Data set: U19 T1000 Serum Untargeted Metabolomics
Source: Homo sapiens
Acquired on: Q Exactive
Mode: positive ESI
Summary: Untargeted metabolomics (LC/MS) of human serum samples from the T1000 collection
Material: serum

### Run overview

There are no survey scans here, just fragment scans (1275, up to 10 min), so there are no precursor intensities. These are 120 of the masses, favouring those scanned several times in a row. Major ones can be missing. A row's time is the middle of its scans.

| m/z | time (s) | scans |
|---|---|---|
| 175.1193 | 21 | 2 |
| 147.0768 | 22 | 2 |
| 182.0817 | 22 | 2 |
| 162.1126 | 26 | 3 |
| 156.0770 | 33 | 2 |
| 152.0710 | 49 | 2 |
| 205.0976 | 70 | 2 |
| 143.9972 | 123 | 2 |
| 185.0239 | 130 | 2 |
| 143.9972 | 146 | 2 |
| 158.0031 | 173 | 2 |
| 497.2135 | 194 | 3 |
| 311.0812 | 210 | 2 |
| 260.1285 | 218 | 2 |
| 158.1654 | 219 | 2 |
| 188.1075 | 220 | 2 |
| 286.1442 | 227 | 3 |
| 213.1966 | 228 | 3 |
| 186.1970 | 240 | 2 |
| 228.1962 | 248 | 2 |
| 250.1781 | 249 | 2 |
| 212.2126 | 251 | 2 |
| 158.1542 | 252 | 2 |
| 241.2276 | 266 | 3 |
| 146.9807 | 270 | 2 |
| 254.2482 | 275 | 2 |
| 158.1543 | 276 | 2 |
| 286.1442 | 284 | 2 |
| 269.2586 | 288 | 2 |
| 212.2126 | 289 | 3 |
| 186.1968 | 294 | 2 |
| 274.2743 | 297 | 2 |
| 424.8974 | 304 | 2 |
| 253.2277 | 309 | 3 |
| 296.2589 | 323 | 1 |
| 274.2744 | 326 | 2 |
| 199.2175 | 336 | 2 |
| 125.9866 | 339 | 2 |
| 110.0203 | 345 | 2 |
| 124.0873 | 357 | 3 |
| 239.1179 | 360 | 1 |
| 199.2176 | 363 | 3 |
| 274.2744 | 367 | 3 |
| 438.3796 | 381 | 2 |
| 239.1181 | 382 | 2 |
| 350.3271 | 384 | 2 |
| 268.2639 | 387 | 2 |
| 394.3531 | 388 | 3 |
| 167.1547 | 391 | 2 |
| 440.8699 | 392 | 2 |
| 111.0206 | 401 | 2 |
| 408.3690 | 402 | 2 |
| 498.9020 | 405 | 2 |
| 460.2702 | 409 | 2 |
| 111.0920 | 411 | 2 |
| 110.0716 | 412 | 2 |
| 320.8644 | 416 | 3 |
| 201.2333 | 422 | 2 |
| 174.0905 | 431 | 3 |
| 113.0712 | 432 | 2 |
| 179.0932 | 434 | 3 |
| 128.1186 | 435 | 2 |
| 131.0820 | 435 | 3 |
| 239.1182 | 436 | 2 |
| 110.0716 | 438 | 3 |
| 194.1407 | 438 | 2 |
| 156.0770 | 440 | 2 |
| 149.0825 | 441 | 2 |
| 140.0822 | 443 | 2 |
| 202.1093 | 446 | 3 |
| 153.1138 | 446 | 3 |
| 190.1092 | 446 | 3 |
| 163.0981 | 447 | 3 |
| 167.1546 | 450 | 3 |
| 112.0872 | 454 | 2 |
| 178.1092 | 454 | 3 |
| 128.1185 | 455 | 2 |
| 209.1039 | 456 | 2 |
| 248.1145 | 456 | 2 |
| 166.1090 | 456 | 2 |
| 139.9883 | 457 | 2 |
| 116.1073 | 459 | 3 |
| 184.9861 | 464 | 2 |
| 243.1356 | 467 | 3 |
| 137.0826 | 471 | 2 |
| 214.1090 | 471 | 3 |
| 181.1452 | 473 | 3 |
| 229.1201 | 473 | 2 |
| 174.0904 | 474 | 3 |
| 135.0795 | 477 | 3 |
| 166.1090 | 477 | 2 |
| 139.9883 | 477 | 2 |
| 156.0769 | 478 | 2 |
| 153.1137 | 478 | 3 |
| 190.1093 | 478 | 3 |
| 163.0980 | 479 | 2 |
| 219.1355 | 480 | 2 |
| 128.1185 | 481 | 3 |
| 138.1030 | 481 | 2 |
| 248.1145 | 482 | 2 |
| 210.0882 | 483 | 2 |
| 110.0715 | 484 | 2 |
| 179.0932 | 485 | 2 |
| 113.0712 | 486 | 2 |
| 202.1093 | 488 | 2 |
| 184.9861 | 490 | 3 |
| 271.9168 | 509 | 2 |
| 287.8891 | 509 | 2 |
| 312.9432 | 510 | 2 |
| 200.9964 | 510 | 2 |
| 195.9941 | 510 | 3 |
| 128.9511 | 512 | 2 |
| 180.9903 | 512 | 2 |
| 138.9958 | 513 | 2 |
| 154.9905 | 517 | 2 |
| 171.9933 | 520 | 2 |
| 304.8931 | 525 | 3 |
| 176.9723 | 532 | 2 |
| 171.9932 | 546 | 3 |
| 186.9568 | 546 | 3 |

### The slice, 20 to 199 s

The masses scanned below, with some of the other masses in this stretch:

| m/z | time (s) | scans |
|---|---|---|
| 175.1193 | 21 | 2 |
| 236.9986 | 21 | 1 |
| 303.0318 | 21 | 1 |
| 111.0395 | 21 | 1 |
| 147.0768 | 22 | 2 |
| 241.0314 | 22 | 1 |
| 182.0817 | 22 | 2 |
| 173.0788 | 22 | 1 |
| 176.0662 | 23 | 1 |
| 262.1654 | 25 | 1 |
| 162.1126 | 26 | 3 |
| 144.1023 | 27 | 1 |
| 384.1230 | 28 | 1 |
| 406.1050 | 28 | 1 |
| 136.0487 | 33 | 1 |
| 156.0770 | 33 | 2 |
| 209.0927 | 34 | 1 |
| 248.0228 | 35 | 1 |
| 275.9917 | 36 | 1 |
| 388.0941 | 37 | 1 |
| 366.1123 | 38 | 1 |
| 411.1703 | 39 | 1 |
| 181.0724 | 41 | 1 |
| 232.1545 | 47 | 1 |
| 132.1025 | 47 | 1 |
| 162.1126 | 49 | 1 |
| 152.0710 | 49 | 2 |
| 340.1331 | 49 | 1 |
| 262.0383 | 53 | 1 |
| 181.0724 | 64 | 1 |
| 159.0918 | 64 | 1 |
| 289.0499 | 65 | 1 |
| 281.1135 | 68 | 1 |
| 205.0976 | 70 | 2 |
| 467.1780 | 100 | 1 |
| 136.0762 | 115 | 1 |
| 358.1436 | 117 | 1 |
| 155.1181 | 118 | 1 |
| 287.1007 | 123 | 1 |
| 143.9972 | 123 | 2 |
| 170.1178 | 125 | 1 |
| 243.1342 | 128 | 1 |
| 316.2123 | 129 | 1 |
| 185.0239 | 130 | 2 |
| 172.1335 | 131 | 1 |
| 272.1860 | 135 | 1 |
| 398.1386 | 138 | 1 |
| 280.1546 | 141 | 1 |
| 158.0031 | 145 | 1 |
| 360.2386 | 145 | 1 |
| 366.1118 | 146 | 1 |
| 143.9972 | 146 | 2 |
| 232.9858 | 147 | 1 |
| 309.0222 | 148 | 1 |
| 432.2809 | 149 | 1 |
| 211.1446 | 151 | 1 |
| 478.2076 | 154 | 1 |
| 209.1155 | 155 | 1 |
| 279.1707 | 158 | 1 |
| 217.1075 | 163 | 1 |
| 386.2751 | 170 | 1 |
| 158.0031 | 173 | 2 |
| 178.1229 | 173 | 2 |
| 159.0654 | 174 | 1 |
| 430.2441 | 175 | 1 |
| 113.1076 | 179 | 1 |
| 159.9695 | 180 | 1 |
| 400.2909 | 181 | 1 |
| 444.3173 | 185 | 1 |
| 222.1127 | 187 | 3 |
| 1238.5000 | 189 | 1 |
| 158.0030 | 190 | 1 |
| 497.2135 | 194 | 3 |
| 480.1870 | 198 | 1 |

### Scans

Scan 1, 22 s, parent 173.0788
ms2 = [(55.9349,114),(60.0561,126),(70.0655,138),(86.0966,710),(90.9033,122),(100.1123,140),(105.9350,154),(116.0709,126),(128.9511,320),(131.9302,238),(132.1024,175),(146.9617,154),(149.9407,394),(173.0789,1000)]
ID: Likely inorganic or metal-containing ion. This scan alone may not settle the call. Confidence 0.78.

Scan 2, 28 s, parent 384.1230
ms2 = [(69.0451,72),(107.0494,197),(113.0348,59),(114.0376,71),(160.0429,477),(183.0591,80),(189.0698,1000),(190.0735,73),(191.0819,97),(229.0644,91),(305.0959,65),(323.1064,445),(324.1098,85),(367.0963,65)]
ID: [M+H]+ of C16H21N3O6S; a weak lead is amoxicilloic acid, CC1(C)SC(C(NC(=O)C(N)c2ccc(O)cc2)C(=O)O)NC1C(=O)O or something close to it. Confidence 0.58.
Annotated peaks: 69.0451 C3H5N2+ | 107.0494 C7H7O+ | 113.0348 C4H5N2O2+ | 114.0376 C5H8NS+ | 160.0429 C6H10NO2S+ | 183.0591 C8H11N2OS+ | 191.0819 C10H11N2O2+ | 229.0644 C9H13N2O3S+ | 305.0959 C15H17N2O3S+ | 323.1064 C15H19N2O4S+ | 367.0963 C16H19N2O6S+

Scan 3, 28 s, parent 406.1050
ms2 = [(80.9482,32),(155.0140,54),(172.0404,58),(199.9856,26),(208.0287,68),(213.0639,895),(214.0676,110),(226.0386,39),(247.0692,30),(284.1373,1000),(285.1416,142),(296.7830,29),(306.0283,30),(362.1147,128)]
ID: Appears at about the same time as scan 2, and together they fit one molecule, C16H21N3O6S, as [M+H]+ there and [M+Na]+ here. That would make the ion C16H21N3NaO6S+.
Annotated peaks: 213.0639 C10H10N2NaO2+ | 284.1373 C14H19N3NaO2+ | 362.1147 C15H21N3NaO4S+
Chance of each structure for C16H21N3O6S [M+Na]+: amoxicilloic acid, CC1(C)SC(C(NC(=O)C(N)c2ccc(O)cc2)C(=O)O)NC1C(=O)O 0.45 | other 0.55

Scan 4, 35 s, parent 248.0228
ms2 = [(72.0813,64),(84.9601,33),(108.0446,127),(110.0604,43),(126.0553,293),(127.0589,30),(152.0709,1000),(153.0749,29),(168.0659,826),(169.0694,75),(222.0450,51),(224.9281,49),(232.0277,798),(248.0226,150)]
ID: Tentative composition C8H10NO6S+. Confidence 0.62.
Annotated peaks: 108.0446 C6H6NO+ | 110.0604 C6H8NO+ | 126.0553 C6H8NO2+ | 152.0709 C8H10NO2+ | 168.0659 C8H10NO3+ | 248.0226 C8H10NO6S+ (precursor)
Chance of each structure for C8H9NO6S [M+H]+: (5-acetamido-2-hydroxyphenyl) hydrogen sulfate, CC(=O)Nc1ccc(O)c(OS(=O)(=O)O)c1 0.17 | CC(=O)Nc1ccc(OS(=O)(=O)O)c(O)c1 (in silico) 0.08 | 4-(acetylamino)-3-hydroxyphenyl hydrogen sulfate, CC(=O)Nc1ccc(OS(=O)(=O)O)cc1O 0.05 | other 0.70

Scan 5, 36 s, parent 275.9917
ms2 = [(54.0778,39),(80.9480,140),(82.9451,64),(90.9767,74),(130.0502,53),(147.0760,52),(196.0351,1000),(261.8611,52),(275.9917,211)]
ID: Losses from the precursor: SO3 to 196.0351.

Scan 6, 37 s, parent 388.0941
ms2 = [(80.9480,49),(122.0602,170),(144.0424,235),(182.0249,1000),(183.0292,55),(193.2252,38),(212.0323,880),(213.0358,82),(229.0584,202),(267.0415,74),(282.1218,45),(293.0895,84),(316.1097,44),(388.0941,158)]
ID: Level 2: Amoxicillin | C16H19N3O5S | [M+Na]+ | C1(=O)C(NC(=O)C(N)c2ccc(O)cc2)C2SC(C)(C)C(C(=O)O)N12.
Annotated peaks: 122.0602 C7H8NO+ from *C(N)c1ccc(O)cc1 | 144.0424 C7H7NNaO+ | 212.0323 C10H7NNaO3+ | 229.0584 C10H10N2NaO3+ | 267.0415 C9H12N2NaO4S+ | 282.1218 C14H17N3NaO2+ | 293.0895 C15H14N2NaO3+ | 316.1097 C14H19N3NaO2S+ | 388.0941 C16H19N3NaO5S+ (precursor)

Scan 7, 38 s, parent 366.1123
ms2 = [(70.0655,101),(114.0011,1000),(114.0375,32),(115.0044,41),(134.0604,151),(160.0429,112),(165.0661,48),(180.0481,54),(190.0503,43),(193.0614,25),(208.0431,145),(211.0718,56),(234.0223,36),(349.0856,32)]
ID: Comes out with scan 6, and together they fit one molecule, C16H19N3O5S, as [M+Na]+ there and [M+H]+ here. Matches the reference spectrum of Amoxicillin. Formula C16H19N3O5S, ion [M+H]+, structure CC1(C)SC2C(NC(=O)C(N)c3ccc(O)cc3)C(=O)N2C1C(=O)O.
Annotated peaks: 70.0655 C4H8N+ | 114.0011 C4H4NOS+ | 134.0604 C8H8NO+ | 160.0429 C6H10NO2S+ | 165.0661 C8H9N2O2+ from *NC(=O)C(N)c1ccc(O)cc1 | 180.0481 C9H10NOS+ | 190.0503 C10H8NO3+ | 193.0614 C9H9N2O3+ | 208.0431 C10H10NO2S+ | 211.0718 C9H11N2O4+ | 234.0223 C11H8NO3S+ | 349.0856 C16H17N2O5S+

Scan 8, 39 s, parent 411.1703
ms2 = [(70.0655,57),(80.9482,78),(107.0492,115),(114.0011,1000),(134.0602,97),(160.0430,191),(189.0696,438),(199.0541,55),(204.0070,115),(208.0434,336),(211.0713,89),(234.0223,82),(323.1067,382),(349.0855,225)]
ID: [M+NH4]+ of C18H23N3O5S; probably CCNC(C(=O)NC1C(=O)N2C1SC(C)(C)C2C(=O)O)c1ccc(O)cc1 or a near isomer. Confidence 0.78.
Annotated peaks: 70.0655 C4H8N+ | 107.0492 C7H7O+ | 114.0011 C4H4NOS+ | 134.0602 C8H8NO+ | 160.0430 C6H10NO2S+ | 204.0070 C5H6N3O4S+ | 208.0434 C10H10NO2S+ | 211.0713 C9H11N2O4+ | 234.0223 C11H8NO3S+ | 323.1067 C15H19N2O4S+
Chance of each structure: CCNC(C(=O)NC1C(=O)N2C1SC(C)(C)C2C(=O)O)c1ccc(O)cc1 as [M+NH4]+ 0.21 | CCNC(=O)C(NC(=O)C(N)c1ccc(O)cc1)C1NC(C(=O)O)C(C)(C)S1 as [M+H]+ (in silico) 0.05 | other 0.74

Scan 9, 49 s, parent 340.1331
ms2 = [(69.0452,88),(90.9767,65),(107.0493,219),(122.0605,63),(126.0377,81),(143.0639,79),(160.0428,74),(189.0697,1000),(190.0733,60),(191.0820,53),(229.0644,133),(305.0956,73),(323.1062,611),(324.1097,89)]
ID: Likely CC1(C)SC(CNC(=O)C(N)c2ccc(O)cc2)NC1C(=O)O (C15H21N3O4S, [M+H]+). Confidence 0.72.
Annotated peaks: 69.0452 C3H5N2+ | 107.0493 C7H7O+ | 122.0605 C7H8NO+ from *C(N)c1ccc(O)cc1 | 126.0377 C6H8NS+ | 143.0639 C6H11N2S+ | 160.0428 C6H10NO2S+ from *C1NC(C(=O)O)C(C)(C)S1 | 189.0697 C7H13N2O2S+ from *NCC1NC(C(=O)O)C(C)(C)S1 | 191.0820 C10H11N2O2+ | 229.0644 C9H13N2O3S+ | 305.0956 C15H17N2O3S+ | 323.1062 C15H19N2O4S+
Chance of each structure for C15H21N3O4S [M+H]+: CC1(C)SC(CNC(=O)C(N)c2ccc(O)cc2)NC1C(=O)O 0.72 | other 0.28

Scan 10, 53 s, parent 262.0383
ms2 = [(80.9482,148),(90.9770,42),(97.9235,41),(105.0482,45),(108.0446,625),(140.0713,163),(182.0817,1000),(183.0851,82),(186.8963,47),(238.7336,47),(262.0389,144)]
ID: Ion C9H12NO6S+, likely [M+H]+ of C9H11NO6S; structure open. Confidence 0.99.
Annotated peaks: 108.0446 C6H6NO+ | 140.0713 C7H10NO2+ | 182.0817 C9H12NO3+ | 262.0389 C9H12NO6S+ (precursor)
Chance of each structure for C9H11NO6S [M+H]+: (4-acetamido-2-methoxyphenyl) hydrogen sulfate, COc1cc(NC(C)=O)ccc1OS(=O)(=O)O 0.28 | COc1ccc(NC(C)=O)cc1OS(=O)(=O)O (in silico) 0.15 | other 0.57

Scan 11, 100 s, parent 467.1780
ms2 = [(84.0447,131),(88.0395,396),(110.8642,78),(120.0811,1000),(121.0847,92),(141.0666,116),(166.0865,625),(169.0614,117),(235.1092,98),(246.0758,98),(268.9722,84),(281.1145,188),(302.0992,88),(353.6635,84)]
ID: Ion C20H27N4O9+, likely [M+H]+ of C20H26N4O9; structure open. Confidence 0.96. Likely class: Polypeptides.
Annotated peaks: 84.0447 C4H6NO+ | 88.0395 C3H6NO2+ | 120.0811 C8H10N+ | 141.0666 C6H9N2O2+ | 166.0865 C9H12NO2+ | 169.0614 C7H9N2O3+ | 235.1092 C12H15N2O3+ | 246.0758 C13H12NO4+ | 281.1145 C13H17N2O5+ | 302.0992 C11H16N3O7+
Chance of each structure for C20H26N4O9 [M+H]+: NC(CCC(=O)O)C(=O)NCC(=O)NC(CC(=O)O)C(=O)NC(Cc1ccccc1)C(=O)O (in silico) 0.20 | other 0.80

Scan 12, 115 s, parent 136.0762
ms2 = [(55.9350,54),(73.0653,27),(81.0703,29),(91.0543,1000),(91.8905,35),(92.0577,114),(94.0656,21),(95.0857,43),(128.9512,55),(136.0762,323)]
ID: The ion is C8H10NO+. Confidence 0.99. Likely class: Benzene and substituted derivatives.
Annotated peaks: 91.0543 C7H7+ | 136.0762 C8H10NO+ (precursor)

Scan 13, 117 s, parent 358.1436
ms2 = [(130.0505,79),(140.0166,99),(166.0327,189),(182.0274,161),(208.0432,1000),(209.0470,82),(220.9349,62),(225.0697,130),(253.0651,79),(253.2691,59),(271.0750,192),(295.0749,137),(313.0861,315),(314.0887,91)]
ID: Tentative composition C15H24N3O5S+. Confidence 0.70.
Annotated peaks: 130.0505 C5H8NO3+ | 140.0166 C6H6NOS+ | 166.0327 C8H8NOS+ | 182.0274 C8H8NO2S+ | 208.0432 C10H10NO2S+ | 225.0697 C10H13N2O2S+ | 253.0651 C11H13N2O3S+ | 271.0750 C11H15N2O4S+ | 295.0749 C13H15N2O4S+ | 313.0861 C13H17N2O5S+
Chance of each structure for C15H20N2O5S [M+NH4]+: CCOC(=O)C(CSc1cc(NC(C)=O)ccc1O)NC(C)=O (in silico) 0.11 | other 0.89

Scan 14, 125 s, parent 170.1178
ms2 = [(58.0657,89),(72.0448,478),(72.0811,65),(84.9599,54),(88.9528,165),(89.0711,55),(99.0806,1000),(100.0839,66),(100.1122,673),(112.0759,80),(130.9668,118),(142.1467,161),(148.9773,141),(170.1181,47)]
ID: Ion C9H16NO2+, likely [M+H]+ of C9H15NO2; structure open. Confidence 0.92.
Annotated peaks: 58.0657 C3H8N+ | 72.0448 C3H6NO+ | 72.0811 C4H10N+ | 99.0806 C6H11O+ | 100.1122 C6H14N+ | 112.0759 C6H10NO+ | 170.1181 C9H16NO2+ (precursor)
Chance of each structure for C9H15NO2 [M+H]+: Diacetone acrylamide, C=CC(=O)NC(C)(C)CC(C)=O 0.24 | N-prop-2-enoylhexanamide, C=CC(=O)NC(=O)CCCCC 0.05 | other 0.71

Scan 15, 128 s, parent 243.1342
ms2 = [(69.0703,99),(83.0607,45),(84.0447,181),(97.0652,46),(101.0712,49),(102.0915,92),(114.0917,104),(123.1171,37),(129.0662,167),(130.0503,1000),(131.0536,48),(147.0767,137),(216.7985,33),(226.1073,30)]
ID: Ion C11H19N2O4+, likely [M+H]+ of C11H18N2O4; structure open. Confidence 0.74. Likely class: Carboxylic acids and derivatives.
Annotated peaks: 69.0703 C5H9+ | 83.0607 C4H7N2+ | 84.0447 C4H6NO+ | 97.0652 C6H9O+ | 101.0712 C4H9N2O+ | 102.0915 C5H12NO+ | 114.0917 C6H12NO+ | 129.0662 C5H9N2O2+ | 130.0503 C5H8NO3+ | 147.0767 C5H11N2O3+

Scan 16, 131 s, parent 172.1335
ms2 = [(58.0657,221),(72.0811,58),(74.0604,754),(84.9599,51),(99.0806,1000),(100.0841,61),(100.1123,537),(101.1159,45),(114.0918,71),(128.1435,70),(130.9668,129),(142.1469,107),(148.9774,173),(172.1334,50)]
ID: The ion is C9H18NO2+. May be an in-source fragment. Confidence 1.00.
Annotated peaks: 58.0657 C3H8N+ | 72.0811 C4H10N+ | 74.0604 C3H8NO+ | 99.0806 C6H11O+ | 100.1123 C6H14N+ | 114.0918 C6H12NO+ | 128.1435 C8H18N+ | 172.1334 C9H18NO2+ (precursor)

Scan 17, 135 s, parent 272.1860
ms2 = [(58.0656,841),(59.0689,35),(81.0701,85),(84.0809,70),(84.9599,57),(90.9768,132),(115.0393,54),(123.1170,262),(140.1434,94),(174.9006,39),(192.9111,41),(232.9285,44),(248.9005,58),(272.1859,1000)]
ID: Ion C14H26NO4+, likely [M+H]+ of C14H25NO4; structure open. Confidence 0.94.
Annotated peaks: 58.0656 C3H8N+ | 81.0701 C6H9+ | 84.0809 C5H10N+ | 115.0393 C5H7O3+ | 123.1170 C9H15+ | 140.1434 C9H18N+ | 272.1859 C14H26NO4+ (precursor)
Chance of each structure for C14H25NO4 [M+H]+: COC(=O)CCC(=O)OC1CC(C)(C)NC(C)(C)C1 0.25 | CC1(C)CC(OC(=O)CCCC(=O)O)CC(C)(C)N1 0.23 | CC(CC(=O)OC1CC(C)(C)NC(C)(C)C1)C(=O)O 0.04 | other 0.48

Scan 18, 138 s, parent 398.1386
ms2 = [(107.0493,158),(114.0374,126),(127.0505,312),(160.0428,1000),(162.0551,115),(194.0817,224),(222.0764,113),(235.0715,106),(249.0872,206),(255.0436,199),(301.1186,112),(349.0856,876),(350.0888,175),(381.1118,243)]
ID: The ion is C17H24N3O6S+. Confidence 0.97.
Annotated peaks: 107.0493 C7H7O+ | 114.0374 C5H8NS+ | 127.0505 C5H7N2O2+ | 160.0428 C6H10NO2S+ | 162.0551 C9H8NO2+ | 194.0817 C10H12NO3+ | 222.0764 C11H12NO4+ | 235.0715 C11H11N2O4+ | 249.0872 C12H13N2O4+ | 255.0436 C10H11N2O4S+ | 301.1186 C16H17N2O4+ | 349.0856 C16H17N2O5S+ | 381.1118 C17H21N2O6S+

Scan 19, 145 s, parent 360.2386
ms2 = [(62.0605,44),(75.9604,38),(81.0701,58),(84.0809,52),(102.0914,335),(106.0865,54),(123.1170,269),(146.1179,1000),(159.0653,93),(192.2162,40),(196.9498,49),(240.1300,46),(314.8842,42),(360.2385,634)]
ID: Ion C18H34NO6+, likely [M+H]+ of C18H33NO6; structure open. Confidence 0.96.
Annotated peaks: 62.0605 C2H8NO+ | 81.0701 C6H9+ | 84.0809 C5H10N+ | 102.0914 C5H12NO+ | 106.0865 C4H12NO2+ | 123.1170 C9H15+ | 146.1179 C7H16NO2+ | 159.0653 C7H11O4+ | 360.2385 C18H34NO6+ (precursor)
Chance of each structure for C18H33NO6 [M+H]+: COC(=O)CCC(=O)OC1CC(C)(C)N(OCC(C)(C)O)C(C)(C)C1 0.04 | CC(C)(O)CON1C(C)(C)CC(OC(=O)CCCC(=O)O)CC1(C)C 0.03 | CC1(C)CC(O)CC(C)(C)N1CCOCCOC(=O)CCCC(=O)O (in silico) 0.03 | other 0.90

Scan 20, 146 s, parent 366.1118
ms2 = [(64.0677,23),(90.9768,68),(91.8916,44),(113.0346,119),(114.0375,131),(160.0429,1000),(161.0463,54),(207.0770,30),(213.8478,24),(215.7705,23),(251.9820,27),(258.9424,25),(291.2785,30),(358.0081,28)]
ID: Ion C16H20N3O5S+, likely [M+H]+ of C16H19N3O5S; structure open. Confidence 0.96. Likely class: Peptidomimetics.
Annotated peaks: 113.0346 C4H5N2O2+ | 114.0375 C5H8NS+ | 160.0429 C6H10NO2S+
Chance of each structure for C16H19N3O5S [M+H]+: amoxicillin diketopiperazine, CC1(C)SC(C2NC(=O)C(c3ccc(O)cc3)NC2=O)NC1C(=O)O 0.18 | other 0.82

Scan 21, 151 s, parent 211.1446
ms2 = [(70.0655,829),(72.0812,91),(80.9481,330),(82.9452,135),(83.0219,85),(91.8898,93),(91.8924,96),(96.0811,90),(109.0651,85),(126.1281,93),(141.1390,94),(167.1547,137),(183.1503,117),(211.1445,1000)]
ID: The ion is C11H19N2O2+. Confidence 0.98.
Annotated peaks: 70.0655 C4H8N+ | 72.0812 C4H10N+ | 96.0811 C6H10N+ | 109.0651 C7H9O+ | 126.1281 C8H16N+ | 141.1390 C8H17N2+ | 167.1547 C10H19N2+ | 183.1503 C10H19N2O+ | 211.1445 C11H19N2O2+ (precursor)
Chance of each structure: Cyclo(proline-leucine), CC(C)CC1NC(=O)C2CCCN2C1=O as [M+H]+ 0.26 | Pro-ile, CCC(C)C(NC(=O)C1CCCN1)C(=O)O as [M+H-H2O]+ 0.15 | other 0.59

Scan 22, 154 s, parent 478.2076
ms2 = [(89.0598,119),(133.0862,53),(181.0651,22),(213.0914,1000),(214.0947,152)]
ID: By mass alone: 133.0862 C6H13O3+, 89.0598 C4H9O2+.

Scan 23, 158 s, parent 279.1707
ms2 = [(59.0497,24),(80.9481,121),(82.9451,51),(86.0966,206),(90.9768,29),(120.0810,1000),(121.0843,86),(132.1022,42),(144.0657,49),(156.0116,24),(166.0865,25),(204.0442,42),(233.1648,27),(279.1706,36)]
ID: Ion C15H23N2O3+, likely [M+H]+ of C15H22N2O3; structure open. Confidence 0.98.
Annotated peaks: 86.0966 C5H12N+ | 120.0810 C8H10N+ | 132.1022 C6H14NO2+ | 144.0657 C6H10NO3+ | 279.1706 C15H23N2O3+ (precursor)

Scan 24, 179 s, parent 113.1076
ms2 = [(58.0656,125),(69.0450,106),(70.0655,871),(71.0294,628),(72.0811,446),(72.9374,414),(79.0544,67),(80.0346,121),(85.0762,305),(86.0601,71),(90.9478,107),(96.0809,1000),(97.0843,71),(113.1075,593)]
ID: The ion is C6H13N2+. Confidence 1.00.
Annotated peaks: 58.0656 C3H8N+ | 69.0450 C3H5N2+ | 70.0655 C4H8N+ | 72.0811 C4H10N+ | 85.0762 C4H9N2+ | 96.0809 C6H10N+ | 113.1075 C6H13N2+ (precursor)

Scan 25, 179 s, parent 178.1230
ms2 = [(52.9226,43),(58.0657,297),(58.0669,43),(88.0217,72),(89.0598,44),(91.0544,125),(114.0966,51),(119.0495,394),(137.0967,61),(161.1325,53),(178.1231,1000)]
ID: The ion is C11H16NO+. Confidence 1.00.
Annotated peaks: 58.0657 C3H8N+ | 91.0544 C7H7+ | 119.0495 C8H7O+ | 137.0967 C9H13O+ | 178.1231 C11H16NO+ (precursor)
Chance of each structure for C11H16NO [M]+: (3-formylphenyl)methyl-trimethylazanium, C[N+](C)(C)Cc1cccc(C=O)c1 0.17 | (2-formylphenyl)methyl-trimethylazanium, C[N+](C)(C)Cc1ccccc1C=O 0.17 | trimethyl(phenacyl)azanium, C[N+](C)(C)CC(=O)c1ccccc1 0.16 | (4-formylphenyl)methyl-trimethylazanium, C[N+](C)(C)Cc1ccc(C=O)cc1 0.04 | other 0.46

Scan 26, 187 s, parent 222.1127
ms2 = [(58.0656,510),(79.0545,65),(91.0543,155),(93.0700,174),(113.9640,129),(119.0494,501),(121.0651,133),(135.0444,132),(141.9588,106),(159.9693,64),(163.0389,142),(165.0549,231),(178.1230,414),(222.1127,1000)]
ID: The ion is C12H16NO3+. Confidence 1.00.
Annotated peaks: 58.0656 C3H8N+ | 79.0545 C6H7+ | 91.0543 C7H7+ | 93.0700 C7H9+ | 119.0494 C8H7O+ | 121.0651 C8H9O+ | 135.0444 C8H7O2+ | 163.0389 C9H7O3+ | 165.0549 C9H9O3+ | 178.1230 C11H16NO+ | 222.1127 C12H16NO3+ (precursor)

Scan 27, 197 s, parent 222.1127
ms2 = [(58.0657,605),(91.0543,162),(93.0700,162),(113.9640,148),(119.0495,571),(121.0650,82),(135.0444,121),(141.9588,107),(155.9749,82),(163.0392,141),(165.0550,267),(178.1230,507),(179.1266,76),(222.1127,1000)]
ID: The ion is C12H16NO3+. Confidence 1.00.
Annotated peaks: 58.0657 C3H8N+ | 91.0543 C7H7+ | 93.0700 C7H9+ | 119.0495 C8H7O+ | 121.0650 C8H9O+ | 135.0444 C8H7O2+ | 163.0392 C9H7O3+ | 165.0550 C9H9O3+ | 178.1230 C11H16NO+ | 222.1127 C12H16NO3+ (precursor)

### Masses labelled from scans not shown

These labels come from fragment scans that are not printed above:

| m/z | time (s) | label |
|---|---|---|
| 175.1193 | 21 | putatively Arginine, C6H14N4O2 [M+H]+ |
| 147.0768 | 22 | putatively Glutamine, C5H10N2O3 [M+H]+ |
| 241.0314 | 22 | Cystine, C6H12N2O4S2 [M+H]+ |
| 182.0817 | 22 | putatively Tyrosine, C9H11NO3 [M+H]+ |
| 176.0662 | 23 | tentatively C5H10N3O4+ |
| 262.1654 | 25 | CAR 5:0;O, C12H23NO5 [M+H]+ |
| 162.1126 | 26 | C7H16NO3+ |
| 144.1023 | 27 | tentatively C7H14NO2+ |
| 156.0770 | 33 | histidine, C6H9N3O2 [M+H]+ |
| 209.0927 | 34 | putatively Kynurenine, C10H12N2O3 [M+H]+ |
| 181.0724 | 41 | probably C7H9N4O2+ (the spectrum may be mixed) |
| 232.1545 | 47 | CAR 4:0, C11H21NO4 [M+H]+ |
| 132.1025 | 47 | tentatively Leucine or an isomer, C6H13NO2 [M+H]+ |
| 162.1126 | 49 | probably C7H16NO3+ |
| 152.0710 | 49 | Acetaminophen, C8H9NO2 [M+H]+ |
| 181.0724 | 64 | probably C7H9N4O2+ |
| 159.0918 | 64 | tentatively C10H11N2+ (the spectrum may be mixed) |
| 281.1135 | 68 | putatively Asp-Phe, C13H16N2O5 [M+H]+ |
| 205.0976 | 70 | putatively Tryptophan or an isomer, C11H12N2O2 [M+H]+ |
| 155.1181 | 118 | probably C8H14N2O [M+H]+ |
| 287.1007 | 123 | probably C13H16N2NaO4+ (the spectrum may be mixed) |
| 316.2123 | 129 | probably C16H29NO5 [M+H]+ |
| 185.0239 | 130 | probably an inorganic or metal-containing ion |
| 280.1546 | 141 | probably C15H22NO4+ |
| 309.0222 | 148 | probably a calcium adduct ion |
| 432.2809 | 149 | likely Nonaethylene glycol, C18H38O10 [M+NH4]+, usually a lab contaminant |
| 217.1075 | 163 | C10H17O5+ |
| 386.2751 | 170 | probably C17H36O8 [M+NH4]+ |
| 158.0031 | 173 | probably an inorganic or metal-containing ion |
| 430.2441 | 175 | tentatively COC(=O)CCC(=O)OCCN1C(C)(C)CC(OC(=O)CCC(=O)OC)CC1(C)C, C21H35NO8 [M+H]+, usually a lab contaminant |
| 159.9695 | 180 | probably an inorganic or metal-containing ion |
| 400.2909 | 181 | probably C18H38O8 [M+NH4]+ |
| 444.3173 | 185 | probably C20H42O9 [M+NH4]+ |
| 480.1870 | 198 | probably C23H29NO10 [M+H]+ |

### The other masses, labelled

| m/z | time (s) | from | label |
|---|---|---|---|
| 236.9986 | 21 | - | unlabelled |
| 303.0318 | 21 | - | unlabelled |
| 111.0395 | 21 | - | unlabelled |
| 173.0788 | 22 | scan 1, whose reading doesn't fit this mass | unlabelled |
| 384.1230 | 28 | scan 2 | tentatively amoxicilloic acid or an isomer, C16H21N3O6S [M+H]+ |
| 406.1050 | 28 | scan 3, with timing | probably [M+Na]+ of the molecule that gives 384.1230 (tentatively amoxicilloic acid or an isomer) |
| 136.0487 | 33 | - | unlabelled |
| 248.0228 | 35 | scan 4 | tentatively C8H10NO6S+ |
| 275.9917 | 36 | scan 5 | unlabelled |
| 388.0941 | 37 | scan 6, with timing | probably [M+Na]+ of the molecule that gives 366.1123 (putatively Amoxicillin) |
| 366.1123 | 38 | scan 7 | putatively Amoxicillin, C16H19N3O5S [M+H]+ |
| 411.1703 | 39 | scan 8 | likely CCNC(C(=O)NC1C(=O)N2C1SC(C)(C)C2C(=O)O)c1ccc(O)cc1 or an isomer, C18H23N3O5S [M+NH4]+ |
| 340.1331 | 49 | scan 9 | likely CC1(C)SC(CNC(=O)C(N)c2ccc(O)cc2)NC1C(=O)O, C15H21N3O4S [M+H]+ |
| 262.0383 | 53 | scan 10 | probably C9H11NO6S [M+H]+ |
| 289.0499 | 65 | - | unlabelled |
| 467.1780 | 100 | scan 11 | probably C20H26N4O9 [M+H]+ |
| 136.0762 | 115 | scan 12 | C8H10NO+ |
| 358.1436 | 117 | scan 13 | tentatively C15H24N3O5S+ |
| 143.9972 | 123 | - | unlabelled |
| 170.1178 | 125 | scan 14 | probably C9H15NO2 [M+H]+ |
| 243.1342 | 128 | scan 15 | probably C11H18N2O4 [M+H]+ |
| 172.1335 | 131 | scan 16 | C9H18NO2+ |
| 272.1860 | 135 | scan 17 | probably C14H25NO4 [M+H]+ |
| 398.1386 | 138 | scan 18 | C17H24N3O6S+ |
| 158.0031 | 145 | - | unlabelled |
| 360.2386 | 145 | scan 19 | probably C18H33NO6 [M+H]+ |
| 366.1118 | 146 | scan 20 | probably C16H19N3O5S [M+H]+ |
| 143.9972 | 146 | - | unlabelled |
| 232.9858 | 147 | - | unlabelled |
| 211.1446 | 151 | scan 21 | C11H19N2O2+ |
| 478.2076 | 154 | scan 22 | unlabelled |
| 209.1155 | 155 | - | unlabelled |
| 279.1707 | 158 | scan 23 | probably C15H22N2O3 [M+H]+ |
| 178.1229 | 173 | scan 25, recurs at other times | C11H16NO+ (perhaps background, or a peak's tail) |
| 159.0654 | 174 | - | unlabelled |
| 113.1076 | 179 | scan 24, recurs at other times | C6H13N2+ (perhaps background, or a peak's tail) |
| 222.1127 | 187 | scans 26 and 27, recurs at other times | C12H16NO3+ (perhaps background, or a peak's tail) |
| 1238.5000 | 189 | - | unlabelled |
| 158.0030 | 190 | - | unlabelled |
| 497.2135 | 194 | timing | probably [M+NH4]+ of the molecule that gives 480.1870 (C23H29NO10) |

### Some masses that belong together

- At 28 s, 2 masses probably come from one molecule, tentatively amoxicilloic acid or an isomer (C16H21N3O6S): 384.1230 [M+H]+ and 406.1050 [M+Na]+.
- At 38 s, 2 masses probably come from one molecule, putatively Amoxicillin (C16H19N3O5S): 366.1123 [M+H]+ and 388.0941 [M+Na]+.
- At 198 s, 2 masses probably come from one molecule, C23H29NO10: 480.1870 [M+H]+ and 497.2135 [M+NH4]+.